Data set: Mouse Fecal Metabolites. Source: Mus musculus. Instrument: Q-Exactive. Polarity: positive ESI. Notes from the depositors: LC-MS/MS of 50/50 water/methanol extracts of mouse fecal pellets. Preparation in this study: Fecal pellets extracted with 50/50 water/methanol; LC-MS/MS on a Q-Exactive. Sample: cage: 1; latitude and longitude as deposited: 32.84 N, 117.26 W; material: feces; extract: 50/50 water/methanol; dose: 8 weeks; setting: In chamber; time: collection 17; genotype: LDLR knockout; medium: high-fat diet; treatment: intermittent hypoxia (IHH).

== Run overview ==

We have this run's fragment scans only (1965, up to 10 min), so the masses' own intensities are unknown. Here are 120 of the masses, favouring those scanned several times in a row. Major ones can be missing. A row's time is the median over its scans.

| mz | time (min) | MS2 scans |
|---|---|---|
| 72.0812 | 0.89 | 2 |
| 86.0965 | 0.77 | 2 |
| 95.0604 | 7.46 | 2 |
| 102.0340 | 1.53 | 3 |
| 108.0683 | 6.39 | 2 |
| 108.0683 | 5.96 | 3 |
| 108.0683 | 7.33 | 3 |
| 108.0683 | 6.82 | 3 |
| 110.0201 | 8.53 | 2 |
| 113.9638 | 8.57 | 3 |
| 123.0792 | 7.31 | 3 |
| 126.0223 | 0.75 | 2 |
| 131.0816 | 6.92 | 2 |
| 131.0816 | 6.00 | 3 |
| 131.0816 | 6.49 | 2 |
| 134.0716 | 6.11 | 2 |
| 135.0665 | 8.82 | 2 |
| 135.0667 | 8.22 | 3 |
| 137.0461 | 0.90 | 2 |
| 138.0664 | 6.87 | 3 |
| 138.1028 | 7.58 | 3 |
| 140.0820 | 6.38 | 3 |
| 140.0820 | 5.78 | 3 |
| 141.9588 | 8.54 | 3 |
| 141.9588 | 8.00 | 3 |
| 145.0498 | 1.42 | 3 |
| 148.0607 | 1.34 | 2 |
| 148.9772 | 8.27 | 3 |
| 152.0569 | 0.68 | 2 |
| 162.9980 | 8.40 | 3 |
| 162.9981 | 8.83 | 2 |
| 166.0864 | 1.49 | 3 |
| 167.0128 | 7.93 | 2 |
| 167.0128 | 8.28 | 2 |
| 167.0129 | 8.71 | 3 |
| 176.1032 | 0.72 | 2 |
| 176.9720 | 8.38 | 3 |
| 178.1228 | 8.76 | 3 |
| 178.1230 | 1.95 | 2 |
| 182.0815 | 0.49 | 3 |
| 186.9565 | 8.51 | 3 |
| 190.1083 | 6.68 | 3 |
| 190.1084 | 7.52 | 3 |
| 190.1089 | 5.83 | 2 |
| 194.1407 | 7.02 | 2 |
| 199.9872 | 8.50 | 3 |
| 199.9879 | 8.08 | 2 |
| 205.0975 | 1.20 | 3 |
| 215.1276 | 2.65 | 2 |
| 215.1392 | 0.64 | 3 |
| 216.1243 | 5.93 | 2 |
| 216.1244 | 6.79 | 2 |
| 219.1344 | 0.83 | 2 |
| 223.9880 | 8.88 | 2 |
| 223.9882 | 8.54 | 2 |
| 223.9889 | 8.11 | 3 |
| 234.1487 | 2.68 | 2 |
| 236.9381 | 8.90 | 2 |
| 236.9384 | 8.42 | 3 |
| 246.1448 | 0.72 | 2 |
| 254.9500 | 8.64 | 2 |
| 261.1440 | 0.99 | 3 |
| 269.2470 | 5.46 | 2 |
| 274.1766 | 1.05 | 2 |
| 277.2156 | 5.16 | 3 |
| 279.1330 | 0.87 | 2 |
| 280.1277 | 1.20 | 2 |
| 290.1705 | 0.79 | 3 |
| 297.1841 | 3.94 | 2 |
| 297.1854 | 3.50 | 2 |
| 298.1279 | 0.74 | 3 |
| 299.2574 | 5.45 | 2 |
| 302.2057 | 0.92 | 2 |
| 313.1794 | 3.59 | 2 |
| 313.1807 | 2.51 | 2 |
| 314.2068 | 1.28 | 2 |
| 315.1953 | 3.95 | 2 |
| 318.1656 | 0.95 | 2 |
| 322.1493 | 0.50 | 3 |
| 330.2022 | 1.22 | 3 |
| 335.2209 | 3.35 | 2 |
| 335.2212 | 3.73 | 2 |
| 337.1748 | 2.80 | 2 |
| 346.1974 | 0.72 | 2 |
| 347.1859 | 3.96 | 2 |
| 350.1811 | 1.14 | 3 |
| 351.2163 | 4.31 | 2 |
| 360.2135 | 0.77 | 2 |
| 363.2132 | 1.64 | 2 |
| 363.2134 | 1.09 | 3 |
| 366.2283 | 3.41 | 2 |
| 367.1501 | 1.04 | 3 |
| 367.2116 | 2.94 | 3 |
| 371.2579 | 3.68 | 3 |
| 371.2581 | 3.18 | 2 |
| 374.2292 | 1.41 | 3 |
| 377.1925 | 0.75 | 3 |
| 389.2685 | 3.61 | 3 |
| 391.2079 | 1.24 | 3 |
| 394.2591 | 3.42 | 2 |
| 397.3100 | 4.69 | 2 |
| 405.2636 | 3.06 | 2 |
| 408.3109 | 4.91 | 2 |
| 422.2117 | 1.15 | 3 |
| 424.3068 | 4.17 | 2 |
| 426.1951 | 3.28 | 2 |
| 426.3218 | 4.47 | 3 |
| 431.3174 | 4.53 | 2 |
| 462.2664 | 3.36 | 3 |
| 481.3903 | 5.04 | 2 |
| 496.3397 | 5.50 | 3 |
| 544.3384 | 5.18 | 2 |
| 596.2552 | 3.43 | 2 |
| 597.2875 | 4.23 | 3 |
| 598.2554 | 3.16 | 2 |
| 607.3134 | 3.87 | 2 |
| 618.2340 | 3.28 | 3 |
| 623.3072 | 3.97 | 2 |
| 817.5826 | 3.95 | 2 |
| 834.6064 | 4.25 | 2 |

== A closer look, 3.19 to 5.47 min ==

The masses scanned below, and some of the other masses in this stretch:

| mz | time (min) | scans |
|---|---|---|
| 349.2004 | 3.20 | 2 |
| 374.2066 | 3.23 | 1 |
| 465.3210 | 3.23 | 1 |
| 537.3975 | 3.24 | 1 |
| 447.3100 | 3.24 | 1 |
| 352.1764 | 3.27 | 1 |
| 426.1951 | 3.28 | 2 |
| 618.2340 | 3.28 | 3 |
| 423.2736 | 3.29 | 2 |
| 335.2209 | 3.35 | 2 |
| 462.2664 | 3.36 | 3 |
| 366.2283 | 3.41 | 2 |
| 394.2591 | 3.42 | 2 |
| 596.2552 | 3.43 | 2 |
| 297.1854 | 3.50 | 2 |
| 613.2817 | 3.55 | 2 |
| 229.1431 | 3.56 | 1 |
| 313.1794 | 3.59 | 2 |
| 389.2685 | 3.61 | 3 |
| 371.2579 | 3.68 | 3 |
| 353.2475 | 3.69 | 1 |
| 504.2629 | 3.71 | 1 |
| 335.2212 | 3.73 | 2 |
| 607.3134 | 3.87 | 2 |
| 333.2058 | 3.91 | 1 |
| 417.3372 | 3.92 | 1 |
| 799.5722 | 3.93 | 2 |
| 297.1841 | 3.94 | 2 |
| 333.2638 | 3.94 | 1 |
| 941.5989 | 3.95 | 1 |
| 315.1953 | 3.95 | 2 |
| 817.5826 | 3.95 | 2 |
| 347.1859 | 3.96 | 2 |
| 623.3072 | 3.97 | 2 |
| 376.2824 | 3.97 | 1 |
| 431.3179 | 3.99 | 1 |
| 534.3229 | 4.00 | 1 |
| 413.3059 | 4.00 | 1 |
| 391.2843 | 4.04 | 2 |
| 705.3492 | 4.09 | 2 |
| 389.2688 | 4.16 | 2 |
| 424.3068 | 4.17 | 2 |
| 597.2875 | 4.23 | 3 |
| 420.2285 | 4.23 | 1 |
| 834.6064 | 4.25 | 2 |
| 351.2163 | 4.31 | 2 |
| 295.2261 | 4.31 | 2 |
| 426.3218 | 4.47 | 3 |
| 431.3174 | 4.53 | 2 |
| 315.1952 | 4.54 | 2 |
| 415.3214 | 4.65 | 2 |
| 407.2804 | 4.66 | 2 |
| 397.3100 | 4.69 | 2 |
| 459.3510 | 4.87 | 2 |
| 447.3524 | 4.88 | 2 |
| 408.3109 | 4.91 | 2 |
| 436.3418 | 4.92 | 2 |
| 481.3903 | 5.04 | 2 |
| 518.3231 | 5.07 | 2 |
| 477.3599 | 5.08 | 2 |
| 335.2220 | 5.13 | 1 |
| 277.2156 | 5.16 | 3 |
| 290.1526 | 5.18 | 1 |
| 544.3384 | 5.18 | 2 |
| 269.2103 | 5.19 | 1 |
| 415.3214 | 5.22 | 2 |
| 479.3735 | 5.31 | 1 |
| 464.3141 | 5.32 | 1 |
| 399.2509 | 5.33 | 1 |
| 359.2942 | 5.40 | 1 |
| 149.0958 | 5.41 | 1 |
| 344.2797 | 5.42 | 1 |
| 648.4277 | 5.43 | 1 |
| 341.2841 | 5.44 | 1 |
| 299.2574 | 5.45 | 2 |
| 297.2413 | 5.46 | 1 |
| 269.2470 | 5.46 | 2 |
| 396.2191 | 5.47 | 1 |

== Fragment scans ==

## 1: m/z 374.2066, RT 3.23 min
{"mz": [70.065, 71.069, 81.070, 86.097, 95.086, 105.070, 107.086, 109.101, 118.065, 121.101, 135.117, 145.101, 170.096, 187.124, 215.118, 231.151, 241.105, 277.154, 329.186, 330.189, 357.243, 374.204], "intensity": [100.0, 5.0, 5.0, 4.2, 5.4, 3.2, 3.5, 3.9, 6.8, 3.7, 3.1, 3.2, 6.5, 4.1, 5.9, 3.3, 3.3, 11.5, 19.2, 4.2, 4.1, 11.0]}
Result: C20H28N3O4+; most likely C20H27N3O4 as [M+H]+. No structure assigned.
Fragment ions: 70.065: C4H8N+; 81.070: C6H9+; 86.097: C5H12N+; 95.086: C7H11+; 118.065: C8H8N+; 170.096: C12H12N+; 187.124: C12H15N2+; 215.118: C13H15N2O+; 277.154: C15H21N2O3+ loss of C5H7NO; 329.186: C19H25N2O3+ loss of CH3NO; 374.204: precursor

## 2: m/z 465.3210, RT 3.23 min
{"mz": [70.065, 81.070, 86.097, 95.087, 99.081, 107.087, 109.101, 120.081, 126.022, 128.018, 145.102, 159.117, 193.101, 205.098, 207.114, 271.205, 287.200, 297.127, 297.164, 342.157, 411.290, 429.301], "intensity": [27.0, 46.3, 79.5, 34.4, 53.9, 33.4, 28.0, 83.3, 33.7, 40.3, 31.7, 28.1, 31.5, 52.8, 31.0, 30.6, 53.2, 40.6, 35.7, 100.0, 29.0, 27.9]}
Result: Precursor loses 2 H2O to 429.301, 3 H2O to 411.290. Low-mass fragments fit 159.117 C12H15+, 145.102 C11H13+, 120.081 C8H10N+, 109.101 C8H13+, 107.087 C8H11+, 95.087 C7H11+, 86.097 C5H12N+, 81.070 C6H9+, 70.065 C4H8N+. Often a marker: 120.081 (phenylalanine immonium), 86.097 (leucine or isoleucine immonium), 70.065 (proline immonium); isomers are possible. Formula: undetermined. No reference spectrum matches.

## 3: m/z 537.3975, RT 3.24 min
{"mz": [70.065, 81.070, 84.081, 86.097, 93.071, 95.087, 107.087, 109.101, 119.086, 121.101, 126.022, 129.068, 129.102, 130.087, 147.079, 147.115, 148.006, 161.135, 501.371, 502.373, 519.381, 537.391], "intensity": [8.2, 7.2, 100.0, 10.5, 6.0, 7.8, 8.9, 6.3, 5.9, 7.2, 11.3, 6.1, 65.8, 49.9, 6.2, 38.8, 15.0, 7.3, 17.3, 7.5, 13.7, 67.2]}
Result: Low-mass fragments fit 121.101 C9H13+, 119.086 C9H11+, 109.101 C8H13+, 107.087 C8H11+, 95.087 C7H11+, 93.071 C7H9+, 86.097 C5H12N+, 84.081 C5H10N+, 81.070 C6H9+, 70.065 C4H8N+. Often a marker: 84.081 (lysine or pipecolate immonium); isomers are possible. Formula: undetermined. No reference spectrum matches.

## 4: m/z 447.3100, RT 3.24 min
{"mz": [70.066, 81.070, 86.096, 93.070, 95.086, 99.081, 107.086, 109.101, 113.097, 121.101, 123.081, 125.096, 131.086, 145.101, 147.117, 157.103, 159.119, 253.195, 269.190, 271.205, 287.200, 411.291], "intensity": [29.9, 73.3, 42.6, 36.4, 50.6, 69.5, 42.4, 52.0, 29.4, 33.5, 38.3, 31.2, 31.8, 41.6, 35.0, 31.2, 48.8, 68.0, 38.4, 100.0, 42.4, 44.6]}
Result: Precursor loses 2 H2O to 411.291. Low-mass fragments fit 147.117 C11H15+, 145.101 C11H13+, 131.086 C10H11+, 121.101 C9H13+, 109.101 C8H13+, 107.086 C8H11+, 95.086 C7H11+, 93.070 C7H9+, 86.096 C5H12N+, 81.070 C6H9+, 70.066 C4H8N+. Often a marker: 86.096 (leucine or isoleucine immonium), 70.066 (proline immonium); isomers are possible. Formula: undetermined. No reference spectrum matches.

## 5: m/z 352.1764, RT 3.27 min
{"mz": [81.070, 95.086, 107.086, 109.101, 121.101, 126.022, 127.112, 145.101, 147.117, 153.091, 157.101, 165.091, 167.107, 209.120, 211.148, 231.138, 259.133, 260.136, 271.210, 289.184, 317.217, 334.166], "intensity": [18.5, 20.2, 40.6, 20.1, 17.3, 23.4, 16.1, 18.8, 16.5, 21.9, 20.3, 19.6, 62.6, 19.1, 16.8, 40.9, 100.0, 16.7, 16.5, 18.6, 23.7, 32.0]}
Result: C15H30NO6S+; most likely C15H29NO6S as [M+H]+. No structure assigned.
Fragment ions: 81.070: C6H9+; 95.086: C7H11+; 107.086: C8H11+; 109.101: C8H13+; 121.101: C9H13+; 126.022: C2H8NO3S+; 127.112: C8H15O+; 145.101: C11H13+; 147.117: C11H15+; 153.091: C9H13O2+; 157.101: C12H13+; 165.091: C10H13O2+; 167.107: C10H15O2+; 209.120: C9H21O3S+
Ranked candidates for C15H29NO6S [M+H]+: O=C(O)CCCCCCCCCCCC(=O)NCCS(=O)(=O)O (in silico) 16%; not listed 84%

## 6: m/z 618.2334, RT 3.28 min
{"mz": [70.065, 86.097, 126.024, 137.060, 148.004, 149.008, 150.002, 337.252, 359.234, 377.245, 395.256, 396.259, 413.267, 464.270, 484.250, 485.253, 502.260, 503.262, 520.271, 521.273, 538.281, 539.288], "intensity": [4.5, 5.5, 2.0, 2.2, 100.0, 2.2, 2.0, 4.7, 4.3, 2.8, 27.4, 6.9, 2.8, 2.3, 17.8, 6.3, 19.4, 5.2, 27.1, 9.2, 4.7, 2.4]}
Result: [M+Na]+ of C26H45NO10S2; a weak lead is 3-Sulfocholyltaurine, CC(CCC(=O)NCCS(=O)(=O)O)C1CCC2C3C(O)CC4CC(OS(=O)(=O)O)CCC4(C)C3CC(O)C12C or something close to it. Class: Steroids and steroid derivatives.
Fragment ions: 70.065: C4H8N+; 86.097: C5H12N+; 520.271: C26H43NNaO6S+ loss of H2O4S; 538.281: C26H45NNaO7S+ loss of SO3
Ranked candidates for C26H45NO10S2 [M+Na]+: 3-Sulfocholyltaurine, CC(CCC(=O)NCCS(=O)(=O)O)C1CCC2C3C(O)CC4CC(OS(=O)(=O)O)CCC4(C)C3CC(O)C12C 14%; CC(CCC(=O)NCCS(=O)(=O)O)C1CCC2C3C(OS(=O)(=O)O)CC4CC(O)CCC4(C)C3CC(O)C12C 9%; CC(CCC(=O)NCCS(=O)(=O)O)C1CCC2C3C(OS(=O)(=O)O)C(O)C4CC(O)CCC4(C)C3CCC12C 7%; not listed 70%

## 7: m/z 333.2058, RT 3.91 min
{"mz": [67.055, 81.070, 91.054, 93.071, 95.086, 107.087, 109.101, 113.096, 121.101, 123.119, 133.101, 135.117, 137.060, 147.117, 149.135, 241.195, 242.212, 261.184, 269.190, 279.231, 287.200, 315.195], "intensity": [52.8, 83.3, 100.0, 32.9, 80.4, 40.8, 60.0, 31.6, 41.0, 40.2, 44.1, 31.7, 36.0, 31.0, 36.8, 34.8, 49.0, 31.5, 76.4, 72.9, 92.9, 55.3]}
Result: Precursor loses H2O to 315.195, CH2O2 to 287.200, CH2O2 + H2O to 269.190. Low-mass fragments fit 147.117 C11H15+, 135.117 C10H15+, 133.101 C10H13+, 121.101 C9H13+, 109.101 C8H13+, 95.086 C7H11+, 93.071 C7H9+, 91.054 C7H7+, 81.070 C6H9+, 67.055 C5H7+. Often a marker: 91.054 (benzyl or tropylium); isomers are possible. Formula: undetermined. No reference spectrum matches.

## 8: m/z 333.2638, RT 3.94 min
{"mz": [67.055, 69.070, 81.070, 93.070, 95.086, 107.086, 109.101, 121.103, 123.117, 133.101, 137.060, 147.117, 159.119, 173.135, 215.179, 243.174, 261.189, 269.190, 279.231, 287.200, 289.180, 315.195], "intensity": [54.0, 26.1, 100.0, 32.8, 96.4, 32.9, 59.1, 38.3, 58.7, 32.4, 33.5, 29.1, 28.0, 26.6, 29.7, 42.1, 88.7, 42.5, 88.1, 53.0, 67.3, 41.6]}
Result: C18H37O5+; most likely C18H36O5 as [M+H]+. No structure assigned. A better scan would help confirm this.
Fragment ions: 67.055: C5H7+; 69.070: C5H9+; 81.070: C6H9+; 93.070: C7H9+; 95.086: C7H11+; 107.086: C8H11+; 109.101: C8H13+; 123.117: C9H15+; 133.101: C10H13+; 137.060: C8H9O2+; 147.117: C11H15+; 215.179: C16H23+; 279.231: C18H31O2+ loss of 3 H2O

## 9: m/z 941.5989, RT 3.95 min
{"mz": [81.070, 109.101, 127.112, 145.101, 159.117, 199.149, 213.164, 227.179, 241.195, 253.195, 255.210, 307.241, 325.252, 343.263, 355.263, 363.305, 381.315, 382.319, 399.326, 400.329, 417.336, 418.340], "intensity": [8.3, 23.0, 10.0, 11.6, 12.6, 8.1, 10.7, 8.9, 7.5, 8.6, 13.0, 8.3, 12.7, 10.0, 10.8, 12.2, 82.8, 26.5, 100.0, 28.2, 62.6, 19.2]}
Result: Low-mass fragments fit 159.117 C12H15+, 145.101 C11H13+, 109.101 C8H13+, 81.070 C6H9+. Formula: undetermined. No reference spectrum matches.

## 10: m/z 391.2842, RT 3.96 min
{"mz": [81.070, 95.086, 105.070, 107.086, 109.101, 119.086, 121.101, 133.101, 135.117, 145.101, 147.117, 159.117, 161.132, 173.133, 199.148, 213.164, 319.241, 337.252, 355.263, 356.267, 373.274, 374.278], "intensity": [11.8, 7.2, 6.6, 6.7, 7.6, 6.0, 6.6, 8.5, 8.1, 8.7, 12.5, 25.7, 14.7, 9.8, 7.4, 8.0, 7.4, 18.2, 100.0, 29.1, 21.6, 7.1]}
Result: Likely cholic acid, CC(CCC(=O)O)C1CCC2C3C(O)CC4CC(O)CCC4(C)C3CC(O)C12C or a close isomer (C24H40O5, [M+H-H2O]+).
Fragment ions: 81.070: C6H9+; 95.086: C7H11+; 105.070: C8H9+; 107.086: C8H11+; 109.101: C8H13+; 119.086: C9H11+; 121.101: C9H13+; 133.101: C10H13+; 135.117: C10H15+; 145.101: C11H13+; 147.117: C11H15+; 159.117: C12H15+; 161.132: C12H17+; 173.133: C13H17+; 199.148: C15H19+; 213.164: C16H21+; 319.241: C24H31+; 337.252: C24H33O+ loss of 3 H2O; 355.263: C24H35O2+ loss of 2 H2O; 373.274: C24H37O3+ loss of H2O
Ranked candidates: cholic acid, CC(CCC(=O)O)C1CCC2C3C(O)CC4CC(O)CCC4(C)C3CC(O)C12C as [M+H-H2O]+ 36%; CC(CCC(=O)O)C1CCC2C3CCC4CC(O)CCC4(C)C34OC4CC12C as [M+H]+ 4%; 3beta-Hydroxy-11-oxo-5beta-cholan-24-oic Acid, CC(CCC(=O)O)C1CCC2C3CCC4CC(O)CCC4(C)C3C(=O)CC12C as [M+H]+ 4%; CC(CCC(=O)O)C1CCC2C3C(O)CC4CC(O)CCC4(C)C3C(O)CC12C as [M+H-H2O]+ 4%; 3alpha,12alpha,15alpha-Trihydroxy-5beta-cholan-24-oic Acid, CC(CCC(=O)O)C1CC(O)C2C3CCC4CC(O)CCC4(C)C3CC(O)C12C as [M+H-H2O]+ 4%; not listed 48%

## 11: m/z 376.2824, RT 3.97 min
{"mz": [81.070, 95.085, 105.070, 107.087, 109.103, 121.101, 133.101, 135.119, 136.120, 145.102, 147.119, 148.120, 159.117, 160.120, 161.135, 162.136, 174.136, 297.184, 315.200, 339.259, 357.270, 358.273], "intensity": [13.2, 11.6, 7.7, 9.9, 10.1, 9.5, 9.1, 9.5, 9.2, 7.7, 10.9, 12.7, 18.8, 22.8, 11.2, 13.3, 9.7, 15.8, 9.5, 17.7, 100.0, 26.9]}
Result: Best ion formula, uncertain: C23H38NO3+.

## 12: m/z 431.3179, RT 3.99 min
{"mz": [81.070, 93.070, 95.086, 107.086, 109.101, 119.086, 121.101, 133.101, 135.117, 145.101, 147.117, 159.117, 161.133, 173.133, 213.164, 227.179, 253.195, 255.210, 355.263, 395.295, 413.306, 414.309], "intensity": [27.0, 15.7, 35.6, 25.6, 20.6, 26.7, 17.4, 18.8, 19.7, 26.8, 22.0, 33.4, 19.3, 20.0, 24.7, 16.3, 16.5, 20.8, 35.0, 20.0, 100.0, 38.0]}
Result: Likely CC(CCCC(CO)C(=O)O)C1CCC2C3C(O)CC4CC(O)CCC4(C)C3CC(O)C12C or a close isomer (C27H46O6, [M+H-2H2O]+).
Fragment ions: 81.070: C6H9+; 93.070: C7H9+; 95.086: C7H11+; 107.086: C8H11+; 109.101: C8H13+; 119.086: C9H11+; 121.101: C9H13+; 133.101: C10H13+; 135.117: C10H15+; 145.101: C11H13+; 147.117: C11H15+; 159.117: C12H15+; 161.133: C12H17+; 173.133: C13H17+; 213.164: C16H21+; 227.179: C17H23+; 253.195: C19H25+; 255.210: C19H27+; 355.263: C24H35O2+ loss of C3H8O2; 395.295: C27H39O2+ loss of 2 H2O; 413.306: C27H41O3+ loss of H2O
Ranked candidates for C27H46O6 [M+H-2H2O]+: CC(CCCC(CO)C(=O)O)C1CCC2C3C(O)CC4CC(O)CCC4(C)C3CC(O)C12C 32%; CC(CCC(O)C(C)C(=O)O)C1CCC2C3C(O)CC4CC(O)CCC4(C)C3CC(O)C12C 7%; CC(CC(O)CC(C)C1CCC2C3C(O)CC4CC(O)CCC4(C)C3CC(O)C12C)C(=O)O 4%; not listed 57%

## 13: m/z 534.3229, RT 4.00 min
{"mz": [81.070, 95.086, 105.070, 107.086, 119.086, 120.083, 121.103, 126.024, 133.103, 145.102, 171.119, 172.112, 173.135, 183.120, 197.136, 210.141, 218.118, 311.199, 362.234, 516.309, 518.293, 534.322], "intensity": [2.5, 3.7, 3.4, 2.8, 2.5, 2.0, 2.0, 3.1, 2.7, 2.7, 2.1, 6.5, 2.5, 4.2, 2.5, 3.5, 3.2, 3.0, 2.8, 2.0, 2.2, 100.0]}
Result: Low-mass fragments fit 172.112 C12H14N+, 145.102 C11H13+, 119.086 C9H11+, 107.086 C8H11+, 105.070 C8H9+, 95.086 C7H11+, 81.070 C6H9+. Formula: undetermined. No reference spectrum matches. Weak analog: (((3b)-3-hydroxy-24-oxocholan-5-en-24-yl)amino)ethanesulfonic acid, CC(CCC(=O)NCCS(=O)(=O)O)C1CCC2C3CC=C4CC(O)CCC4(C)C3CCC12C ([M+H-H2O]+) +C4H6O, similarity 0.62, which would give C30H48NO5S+.

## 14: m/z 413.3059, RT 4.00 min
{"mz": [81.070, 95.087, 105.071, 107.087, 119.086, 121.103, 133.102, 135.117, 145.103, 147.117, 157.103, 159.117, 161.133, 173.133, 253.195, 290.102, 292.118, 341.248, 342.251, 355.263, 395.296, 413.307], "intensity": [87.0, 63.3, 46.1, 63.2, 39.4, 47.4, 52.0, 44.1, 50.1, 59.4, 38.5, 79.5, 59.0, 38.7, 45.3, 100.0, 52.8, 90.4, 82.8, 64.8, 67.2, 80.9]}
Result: C27H41O3+; most likely C27H40O3 as [M+H]+. No structure assigned.
Fragment ions: 81.070: C6H9+; 95.087: C7H11+; 105.071: C8H9+; 107.087: C8H11+; 119.086: C9H11+; 133.102: C10H13+; 135.117: C10H15+; 147.117: C11H15+; 159.117: C12H15+; 161.133: C12H17+; 173.133: C13H17+; 253.195: C19H25+; 341.248: C23H33O2+ loss of C4H8O; 355.263: C24H35O2+ loss of C3H6O; 395.296: C27H39O2+ loss of H2O; 413.307: precursor
Ranked candidates: Calcipotriol, C=C1C(=CC=C2CCCC3(C)C2CCC3C(C)C=CC(O)C2CC2)CC(O)CC1O as [M+H]+ 38%; 23S,25-dihydroxy-24-oxocholecalciferol, C=C1CCC(O)CC1=CC=C1CCCC2(C)C1CCC2C(C)CC(O)C(=O)C(C)(C)O as [M+H-H2O]+ 11%; C=C1C(=CC=C2CCCC3(C)C(C(C)CC=CC(C)(C)O)=CCC23)CC(O)CC1O as [M+H]+ 5%; not listed 46%

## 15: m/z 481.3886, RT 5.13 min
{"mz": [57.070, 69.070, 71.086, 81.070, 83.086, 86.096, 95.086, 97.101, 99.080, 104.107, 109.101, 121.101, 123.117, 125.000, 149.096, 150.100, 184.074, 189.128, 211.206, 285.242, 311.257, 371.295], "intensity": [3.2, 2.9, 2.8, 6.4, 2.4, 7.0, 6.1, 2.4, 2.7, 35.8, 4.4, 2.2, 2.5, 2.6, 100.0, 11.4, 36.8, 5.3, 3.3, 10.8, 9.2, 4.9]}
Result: Low-mass fragments fit 104.107 C5H14NO+, 95.086 C7H11+, 86.096 C5H12N+, 81.070 C6H9+. Often a marker: 104.107 (choline); isomers are possible. Formula: undetermined. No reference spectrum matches.

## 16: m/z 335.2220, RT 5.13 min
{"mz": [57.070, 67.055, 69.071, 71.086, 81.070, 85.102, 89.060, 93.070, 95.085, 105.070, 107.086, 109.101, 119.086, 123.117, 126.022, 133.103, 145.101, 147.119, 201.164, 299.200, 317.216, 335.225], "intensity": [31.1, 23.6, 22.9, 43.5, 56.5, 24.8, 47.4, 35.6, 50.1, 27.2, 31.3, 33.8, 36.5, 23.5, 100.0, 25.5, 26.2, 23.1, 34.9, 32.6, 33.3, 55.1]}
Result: Ion formula C20H31O4+; adduct and structure open. A better scan would help confirm this.
Fragment ions: 57.070: C4H9+; 67.055: C5H7+; 69.071: C5H9+; 71.086: C5H11+; 81.070: C6H9+; 85.102: C6H13+; 93.070: C7H9+; 95.085: C7H11+; 105.070: C8H9+; 107.086: C8H11+; 109.101: C8H13+; 119.086: C9H11+; 123.117: C9H15+; 145.101: C11H13+; 201.164: C15H21+; 299.200: C20H27O2+ loss of 2 H2O; 335.225: precursor
Ranked candidates for C20H30O4 [M+H]+: CC1(C(=O)O)CCCC2(C)C3CC4OC(C)(C)C4(O)C=C3CCC12 6%; CC(C)C1=CC23CCC4C(C)(C(=O)O)CCCC4(C)C2CC1OO3 3%; 9,13-Epidioxy-8(14)-abieten-18-oic acid, CC(C)C12C=C3CCC4C(C)(C(=O)O)CCCC4(C)C3(CC1)OO2 3%; not listed 88%

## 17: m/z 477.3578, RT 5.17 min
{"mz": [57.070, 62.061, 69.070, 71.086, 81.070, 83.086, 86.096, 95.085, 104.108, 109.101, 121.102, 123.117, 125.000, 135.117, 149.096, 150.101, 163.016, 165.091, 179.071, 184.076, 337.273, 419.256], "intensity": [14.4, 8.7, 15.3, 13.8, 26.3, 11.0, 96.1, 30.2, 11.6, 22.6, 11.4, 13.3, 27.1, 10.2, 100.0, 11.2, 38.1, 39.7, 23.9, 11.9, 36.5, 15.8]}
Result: Low-mass fragments fit 135.117 C10H15+, 123.117 C9H15+, 121.102 C9H13+, 109.101 C8H13+, 104.108 C5H14NO+, 95.085 C7H11+, 86.096 C5H12N+, 83.086 C6H11+, 81.070 C6H9+, 71.086 C5H11+, 69.070 C5H9+, 62.061 C2H8NO+, 57.070 C4H9+. Often a marker: 86.096 (leucine or isoleucine immonium); isomers are possible. Formula: undetermined. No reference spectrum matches.

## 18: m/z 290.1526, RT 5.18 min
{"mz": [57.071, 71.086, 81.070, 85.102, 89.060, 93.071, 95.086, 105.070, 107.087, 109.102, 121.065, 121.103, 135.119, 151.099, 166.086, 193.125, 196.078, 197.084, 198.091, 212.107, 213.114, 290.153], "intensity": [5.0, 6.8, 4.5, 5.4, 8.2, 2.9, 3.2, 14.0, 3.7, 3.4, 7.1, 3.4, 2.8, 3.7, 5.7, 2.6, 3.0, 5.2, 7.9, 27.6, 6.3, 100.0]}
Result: Precursor loses C6H6 to 212.107. Ranked ion formulas (unconfirmed): C20H20NO+, score 0.57. Top candidate: [M+H]+ of C20H19NO. Under C20H20NO+: assigned product ions: 212.107 C14H14NO+, 198.091 C13H12NO+, 121.065 C8H9O+, 109.102 C8H13+, 107.087 C8H11+, 105.070 C8H9+, 95.086 C7H11+, 93.071 C7H9+, 85.102 C6H13+, 81.070 C6H9+, 71.086 C5H11+, 57.071 C4H9+. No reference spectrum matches.

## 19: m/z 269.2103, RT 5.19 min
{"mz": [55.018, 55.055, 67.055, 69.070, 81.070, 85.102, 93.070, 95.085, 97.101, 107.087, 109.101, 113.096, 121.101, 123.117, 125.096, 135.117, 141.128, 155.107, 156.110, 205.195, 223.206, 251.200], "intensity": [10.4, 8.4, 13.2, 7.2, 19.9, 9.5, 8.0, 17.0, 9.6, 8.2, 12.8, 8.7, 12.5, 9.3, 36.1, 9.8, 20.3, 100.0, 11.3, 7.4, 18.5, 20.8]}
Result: Tentatively the lipid FA 16:2;O (C16H28O3, [M+H]+).
Fragment ions: 55.018: C3H3O+; 55.055: C4H7+; 67.055: C5H7+; 69.070: C5H9+; 81.070: C6H9+; 85.102: C6H13+; 93.070: C7H9+; 95.085: C7H11+; 97.101: C7H13+; 107.087: C8H11+; 109.101: C8H13+; 113.096: C7H13O+; 121.101: C9H13+; 123.117: C9H15+; 125.096: C8H13O+; 135.117: C10H15+; 141.128: C9H17O+; 155.107: C9H15O2+; 205.195: C15H25+ loss of CH2O2 + H2O; 223.206: C15H27O+ loss of CH2O2; 251.200: C16H27O2+ loss of H2O

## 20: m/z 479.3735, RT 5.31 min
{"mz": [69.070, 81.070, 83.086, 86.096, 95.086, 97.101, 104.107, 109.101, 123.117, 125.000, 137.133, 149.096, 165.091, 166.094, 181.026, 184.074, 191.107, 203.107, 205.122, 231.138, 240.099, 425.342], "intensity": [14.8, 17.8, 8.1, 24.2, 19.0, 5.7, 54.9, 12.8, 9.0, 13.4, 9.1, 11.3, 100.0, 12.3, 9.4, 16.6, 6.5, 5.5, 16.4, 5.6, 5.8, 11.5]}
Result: Precursor loses 3 H2O to 425.342. Low-mass fragments fit 137.133 C10H17+, 123.117 C9H15+, 109.101 C8H13+, 104.107 C5H14NO+, 97.101 C7H13+, 95.086 C7H11+, 86.096 C5H12N+, 83.086 C6H11+, 81.070 C6H9+, 69.070 C5H9+. Often a marker: 104.107 (choline); isomers are possible. Formula: undetermined. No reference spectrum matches.

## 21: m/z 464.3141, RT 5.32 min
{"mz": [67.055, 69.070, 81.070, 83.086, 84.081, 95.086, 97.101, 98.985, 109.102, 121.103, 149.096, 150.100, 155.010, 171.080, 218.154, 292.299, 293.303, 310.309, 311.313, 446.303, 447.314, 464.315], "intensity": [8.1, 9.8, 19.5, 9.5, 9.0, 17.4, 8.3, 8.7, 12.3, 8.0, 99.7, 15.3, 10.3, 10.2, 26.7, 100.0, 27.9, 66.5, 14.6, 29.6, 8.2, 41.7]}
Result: Probably LPE O-18:2, C23H46NO6P, as [M+H]+.
Fragment ions: 67.055: C5H7+; 69.070: C5H9+; 81.070: C6H9+; 83.086: C6H11+; 84.081: C5H10N+; 95.086: C7H11+; 97.101: C7H13+; 98.985: H4O4P+; 109.102: C8H13+; 149.096: C10H13O+; 155.010: C3H8O5P+; 171.080: C12H11O+; 218.154: C14H20NO+; 292.299: C20H38N+; 310.309: C20H40NO+; 446.303: C23H45NO5P+ loss of H2O; 464.315: precursor

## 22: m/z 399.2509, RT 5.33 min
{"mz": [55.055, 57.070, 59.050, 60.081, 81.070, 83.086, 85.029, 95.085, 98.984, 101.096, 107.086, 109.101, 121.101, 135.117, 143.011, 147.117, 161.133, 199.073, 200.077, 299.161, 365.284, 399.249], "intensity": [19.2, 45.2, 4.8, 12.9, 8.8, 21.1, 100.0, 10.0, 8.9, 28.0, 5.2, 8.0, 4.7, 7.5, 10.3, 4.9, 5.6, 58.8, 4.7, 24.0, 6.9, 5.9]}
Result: Likely Tri(butoxyethyl)phosphate, CCCCOCCOP(=O)(OCCOCCCC)OCCOCCCC (C18H39O7P, [M+H]+).
Fragment ions: 55.055: C4H7+; 57.070: C4H9+; 59.050: C3H7O+; 81.070: C6H9+; 83.086: C6H11+; 85.029: C4H5O2+; 95.085: C7H11+; 98.984: H4O4P+; 101.096: C6H13O+; 107.086: C8H11+; 109.101: C8H13+; 121.101: C9H13+; 135.117: C10H15+; 143.011: C2H8O5P+; 147.117: C11H15+; 161.133: C12H17+; 199.073: C6H16O5P+; 299.161: C12H28O6P+; 399.249: precursor
Ranked candidates for C18H39O7P [M+H]+: Tri(butoxyethyl)phosphate, CCCCOCCOP(=O)(OCCOCCCC)OCCOCCCC 85%; not listed 15%

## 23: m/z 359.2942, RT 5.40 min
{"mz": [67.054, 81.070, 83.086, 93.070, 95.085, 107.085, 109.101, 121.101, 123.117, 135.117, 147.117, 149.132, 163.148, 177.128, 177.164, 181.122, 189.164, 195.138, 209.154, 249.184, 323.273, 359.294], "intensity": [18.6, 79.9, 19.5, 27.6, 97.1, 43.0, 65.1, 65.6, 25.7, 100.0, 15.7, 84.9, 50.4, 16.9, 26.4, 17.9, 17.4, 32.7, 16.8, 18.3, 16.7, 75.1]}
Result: Ion formula C24H39O2+; adduct and structure open. Class: Steroids and steroid derivatives.
Fragment ions: 67.054: C5H7+; 81.070: C6H9+; 83.086: C6H11+; 93.070: C7H9+; 95.085: C7H11+; 107.085: C8H11+; 109.101: C8H13+; 121.101: C9H13+; 123.117: C9H15+; 135.117: C10H15+; 147.117: C11H15+; 149.132: C11H17+; 163.148: C12H19+; 177.128: C12H17O+; 177.164: C13H21+; 181.122: C11H17O2+; 189.164: C14H21+; 195.138: C12H19O2+; 209.154: C13H21O2+; 249.184: C16H25O2+; 323.273: C24H35+ loss of 2 H2O; 359.294: precursor

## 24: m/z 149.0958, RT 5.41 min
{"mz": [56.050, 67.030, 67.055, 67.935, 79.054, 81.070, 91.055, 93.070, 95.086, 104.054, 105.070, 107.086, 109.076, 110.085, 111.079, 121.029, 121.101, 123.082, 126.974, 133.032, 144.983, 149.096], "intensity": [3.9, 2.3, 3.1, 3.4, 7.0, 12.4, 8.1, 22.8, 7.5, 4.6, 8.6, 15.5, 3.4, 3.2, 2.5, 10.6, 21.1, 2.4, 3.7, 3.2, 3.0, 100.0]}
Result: Ion formula C10H13O+; adduct and structure open.
Fragment ions: 67.055: C5H7+ loss of C5H6O; 79.054: C6H7+ loss of C4H6O; 81.070: C6H9+ loss of C4H4O; 91.055: C7H7+ loss of C3H6O; 93.070: C7H9+ loss of C3H4O; 95.086: C7H11+ loss of C3H2O; 105.070: C8H9+ loss of C2H4O; 107.086: C8H11+ loss of C2H2O; 111.079: C7H11O+ loss of C3H2; 121.101: C9H13+ loss of CO; 149.096: precursor

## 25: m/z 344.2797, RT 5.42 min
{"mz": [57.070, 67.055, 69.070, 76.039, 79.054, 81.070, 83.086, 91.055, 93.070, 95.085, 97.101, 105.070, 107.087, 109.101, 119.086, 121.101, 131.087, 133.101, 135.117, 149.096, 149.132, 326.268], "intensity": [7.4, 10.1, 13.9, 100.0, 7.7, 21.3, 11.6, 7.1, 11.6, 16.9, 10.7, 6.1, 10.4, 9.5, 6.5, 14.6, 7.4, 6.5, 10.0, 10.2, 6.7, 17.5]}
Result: Ion formula C19H38NO4+; adduct and structure open.
Fragment ions: 57.070: C4H9+; 67.055: C5H7+; 69.070: C5H9+; 76.039: C2H6NO2+; 79.054: C6H7+; 81.070: C6H9+; 83.086: C6H11+; 91.055: C7H7+; 93.070: C7H9+; 95.085: C7H11+; 97.101: C7H13+; 105.070: C8H9+; 107.087: C8H11+; 109.101: C8H13+; 119.086: C9H11+; 121.101: C9H13+; 133.101: C10H13+; 135.117: C10H15+; 149.096: C10H13O+; 149.132: C11H17+; 326.268: C19H36NO3+ loss of H2O

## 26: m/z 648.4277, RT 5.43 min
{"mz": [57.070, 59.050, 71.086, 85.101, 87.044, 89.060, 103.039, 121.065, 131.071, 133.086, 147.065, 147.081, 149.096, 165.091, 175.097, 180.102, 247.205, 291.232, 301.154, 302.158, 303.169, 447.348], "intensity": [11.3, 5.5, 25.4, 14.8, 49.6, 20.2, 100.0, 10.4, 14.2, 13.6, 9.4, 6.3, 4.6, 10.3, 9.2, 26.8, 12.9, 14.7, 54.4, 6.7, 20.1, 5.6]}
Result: Ion formula C33H62NO11+; adduct and structure open.
Fragment ions: 57.070: C4H9+; 59.050: C3H7O+; 71.086: C5H11+; 85.101: C6H13+; 87.044: C4H7O2+; 89.060: C4H9O2+; 103.039: C4H7O3+; 121.065: C8H9O+; 131.071: C6H11O3+; 133.086: C6H13O3+; 147.065: C6H11O4+; 147.081: C10H11O+; 149.096: C10H13O+; 165.091: C10H13O2+; 175.097: C8H15O4+; 180.102: C10H14NO2+; 247.205: C17H27O+; 291.232: C19H31O2+; 301.154: C14H23NO6+•

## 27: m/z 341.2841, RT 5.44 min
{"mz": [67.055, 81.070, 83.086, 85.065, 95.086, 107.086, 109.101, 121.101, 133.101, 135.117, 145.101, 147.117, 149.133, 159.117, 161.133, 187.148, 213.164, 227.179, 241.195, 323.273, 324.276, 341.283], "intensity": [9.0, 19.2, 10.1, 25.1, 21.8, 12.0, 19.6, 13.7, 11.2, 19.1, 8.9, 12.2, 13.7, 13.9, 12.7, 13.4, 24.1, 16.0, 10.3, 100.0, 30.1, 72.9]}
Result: Ion formula C24H37O+; adduct and structure open.
Fragment ions: 67.055: C5H7+; 81.070: C6H9+; 83.086: C6H11+; 85.065: C5H9O+; 95.086: C7H11+; 107.086: C8H11+; 109.101: C8H13+; 121.101: C9H13+; 133.101: C10H13+; 135.117: C10H15+; 145.101: C11H13+; 147.117: C11H15+; 149.133: C11H17+; 159.117: C12H15+; 161.133: C12H17+; 187.148: C14H19+; 213.164: C16H21+; 227.179: C17H23+; 241.195: C18H25+; 323.273: C24H35+ loss of H2O; 341.283: precursor
Ranked candidates: CC(CCC=O)C1CCC2C3CCC4CC(O)CCC4(C)C3=CCC12C as [M+H-H2O]+ 4%; CC(=O)CCCC1CCC2C3CC=C4CC(O)CCC4(C)C3CCC12C as [M+H-H2O]+ 3%; Lithocholic acid, CC(CCC(=O)O)C1CCC2C3CCC4CC(O)CCC4(C)C3CCC12C as [M+H-2H2O]+ 3%; not listed 90%

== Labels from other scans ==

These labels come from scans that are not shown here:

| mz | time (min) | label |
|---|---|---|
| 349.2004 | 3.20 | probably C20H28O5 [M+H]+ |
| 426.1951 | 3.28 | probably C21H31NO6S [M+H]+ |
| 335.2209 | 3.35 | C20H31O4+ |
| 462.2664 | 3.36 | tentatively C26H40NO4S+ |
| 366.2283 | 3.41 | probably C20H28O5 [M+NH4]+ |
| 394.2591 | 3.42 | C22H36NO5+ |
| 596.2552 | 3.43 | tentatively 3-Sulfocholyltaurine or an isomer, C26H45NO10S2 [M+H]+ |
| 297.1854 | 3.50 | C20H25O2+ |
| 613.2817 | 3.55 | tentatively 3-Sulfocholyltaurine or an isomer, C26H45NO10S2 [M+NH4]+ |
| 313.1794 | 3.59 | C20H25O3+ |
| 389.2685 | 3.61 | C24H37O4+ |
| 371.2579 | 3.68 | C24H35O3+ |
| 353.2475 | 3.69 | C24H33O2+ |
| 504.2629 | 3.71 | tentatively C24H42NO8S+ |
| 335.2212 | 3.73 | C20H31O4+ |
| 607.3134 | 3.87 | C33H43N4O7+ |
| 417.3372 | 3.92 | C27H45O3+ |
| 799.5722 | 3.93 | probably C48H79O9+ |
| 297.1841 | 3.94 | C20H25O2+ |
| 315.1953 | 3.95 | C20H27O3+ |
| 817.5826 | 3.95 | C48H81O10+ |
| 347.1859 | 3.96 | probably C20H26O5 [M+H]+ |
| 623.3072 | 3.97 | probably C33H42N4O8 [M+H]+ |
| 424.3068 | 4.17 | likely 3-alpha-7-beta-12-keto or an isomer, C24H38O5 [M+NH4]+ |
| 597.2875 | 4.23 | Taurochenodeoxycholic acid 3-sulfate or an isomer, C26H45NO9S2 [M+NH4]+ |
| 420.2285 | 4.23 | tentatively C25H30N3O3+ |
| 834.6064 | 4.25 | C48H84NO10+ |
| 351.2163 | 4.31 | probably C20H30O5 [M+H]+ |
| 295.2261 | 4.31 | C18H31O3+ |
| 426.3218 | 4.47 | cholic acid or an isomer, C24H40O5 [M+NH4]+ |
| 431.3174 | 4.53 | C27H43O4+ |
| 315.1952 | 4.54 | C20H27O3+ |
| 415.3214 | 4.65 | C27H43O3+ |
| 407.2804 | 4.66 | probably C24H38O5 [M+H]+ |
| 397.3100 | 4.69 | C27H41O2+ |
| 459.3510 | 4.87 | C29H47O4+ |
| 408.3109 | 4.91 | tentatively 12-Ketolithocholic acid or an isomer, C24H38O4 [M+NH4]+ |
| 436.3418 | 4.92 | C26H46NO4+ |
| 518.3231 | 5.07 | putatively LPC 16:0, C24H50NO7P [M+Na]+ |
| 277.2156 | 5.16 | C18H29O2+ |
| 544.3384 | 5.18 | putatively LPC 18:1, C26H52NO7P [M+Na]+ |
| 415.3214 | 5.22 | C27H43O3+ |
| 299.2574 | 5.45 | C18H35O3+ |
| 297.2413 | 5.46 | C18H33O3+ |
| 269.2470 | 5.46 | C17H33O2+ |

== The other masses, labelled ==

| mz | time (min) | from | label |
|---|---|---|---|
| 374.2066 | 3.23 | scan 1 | probably C20H27N3O4 [M+H]+ |
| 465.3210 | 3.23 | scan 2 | unassigned |
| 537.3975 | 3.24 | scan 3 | unassigned |
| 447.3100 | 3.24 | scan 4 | unassigned |
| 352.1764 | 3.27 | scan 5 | probably C15H29NO6S [M+H]+ |
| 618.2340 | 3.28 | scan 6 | tentatively 3-Sulfocholyltaurine or an isomer, C26H45NO10S2 [M+Na]+ |
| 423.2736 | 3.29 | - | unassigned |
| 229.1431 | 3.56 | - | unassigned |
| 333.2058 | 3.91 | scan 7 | unassigned |
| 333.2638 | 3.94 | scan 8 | probably C18H36O5 [M+H]+ |
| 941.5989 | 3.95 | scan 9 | unassigned |
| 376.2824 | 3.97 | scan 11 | tentatively C23H38NO3+ |
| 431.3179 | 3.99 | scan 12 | likely CC(CCCC(CO)C(=O)O)C1CCC2C3C(O)CC4CC(O)CCC4(C)C3CC(O)C12C or an isomer, C27H46O6 [M+H-2H2O]+ |
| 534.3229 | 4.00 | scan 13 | unassigned |
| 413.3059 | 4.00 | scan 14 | probably C27H40O3 [M+H]+ |
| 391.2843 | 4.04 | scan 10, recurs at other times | likely cholic acid or an isomer, C24H40O5 [M+H-H2O]+ (perhaps background, or a peak's tail) |
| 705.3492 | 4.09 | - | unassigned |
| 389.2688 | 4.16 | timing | probably [M+H-H2O]+ of the molecule that gives 424.3068 (likely 3-alpha-7-beta-12-keto or an isomer) |
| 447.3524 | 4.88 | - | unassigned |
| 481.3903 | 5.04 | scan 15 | unassigned |
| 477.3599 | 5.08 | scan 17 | unassigned |
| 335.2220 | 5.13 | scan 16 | probably C20H31O4+ |
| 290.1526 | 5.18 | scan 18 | unassigned |
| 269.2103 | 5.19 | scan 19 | tentatively FA 16:2;O, C16H28O3 [M+H]+ |
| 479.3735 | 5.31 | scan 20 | unassigned |
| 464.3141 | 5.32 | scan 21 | likely LPE O-18:2, C23H46NO6P [M+H]+ |
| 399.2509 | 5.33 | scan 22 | likely Tri(butoxyethyl)phosphate, C18H39O7P [M+H]+, usually a lab contaminant |
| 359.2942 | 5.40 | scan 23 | C24H39O2+ |
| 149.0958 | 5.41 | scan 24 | C10H13O+ |
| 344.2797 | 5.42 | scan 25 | C19H38NO4+ |
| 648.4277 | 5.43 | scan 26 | C33H62NO11+ |
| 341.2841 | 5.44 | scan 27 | C24H37O+ |
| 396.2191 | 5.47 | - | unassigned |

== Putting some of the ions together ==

- At 4.17 min, 2 masses probably come from one molecule, likely 3-alpha-7-beta-12-keto or an isomer (C24H38O5): 424.3068 [M+NH4]+ and 389.2688 [M+H-H2O]+.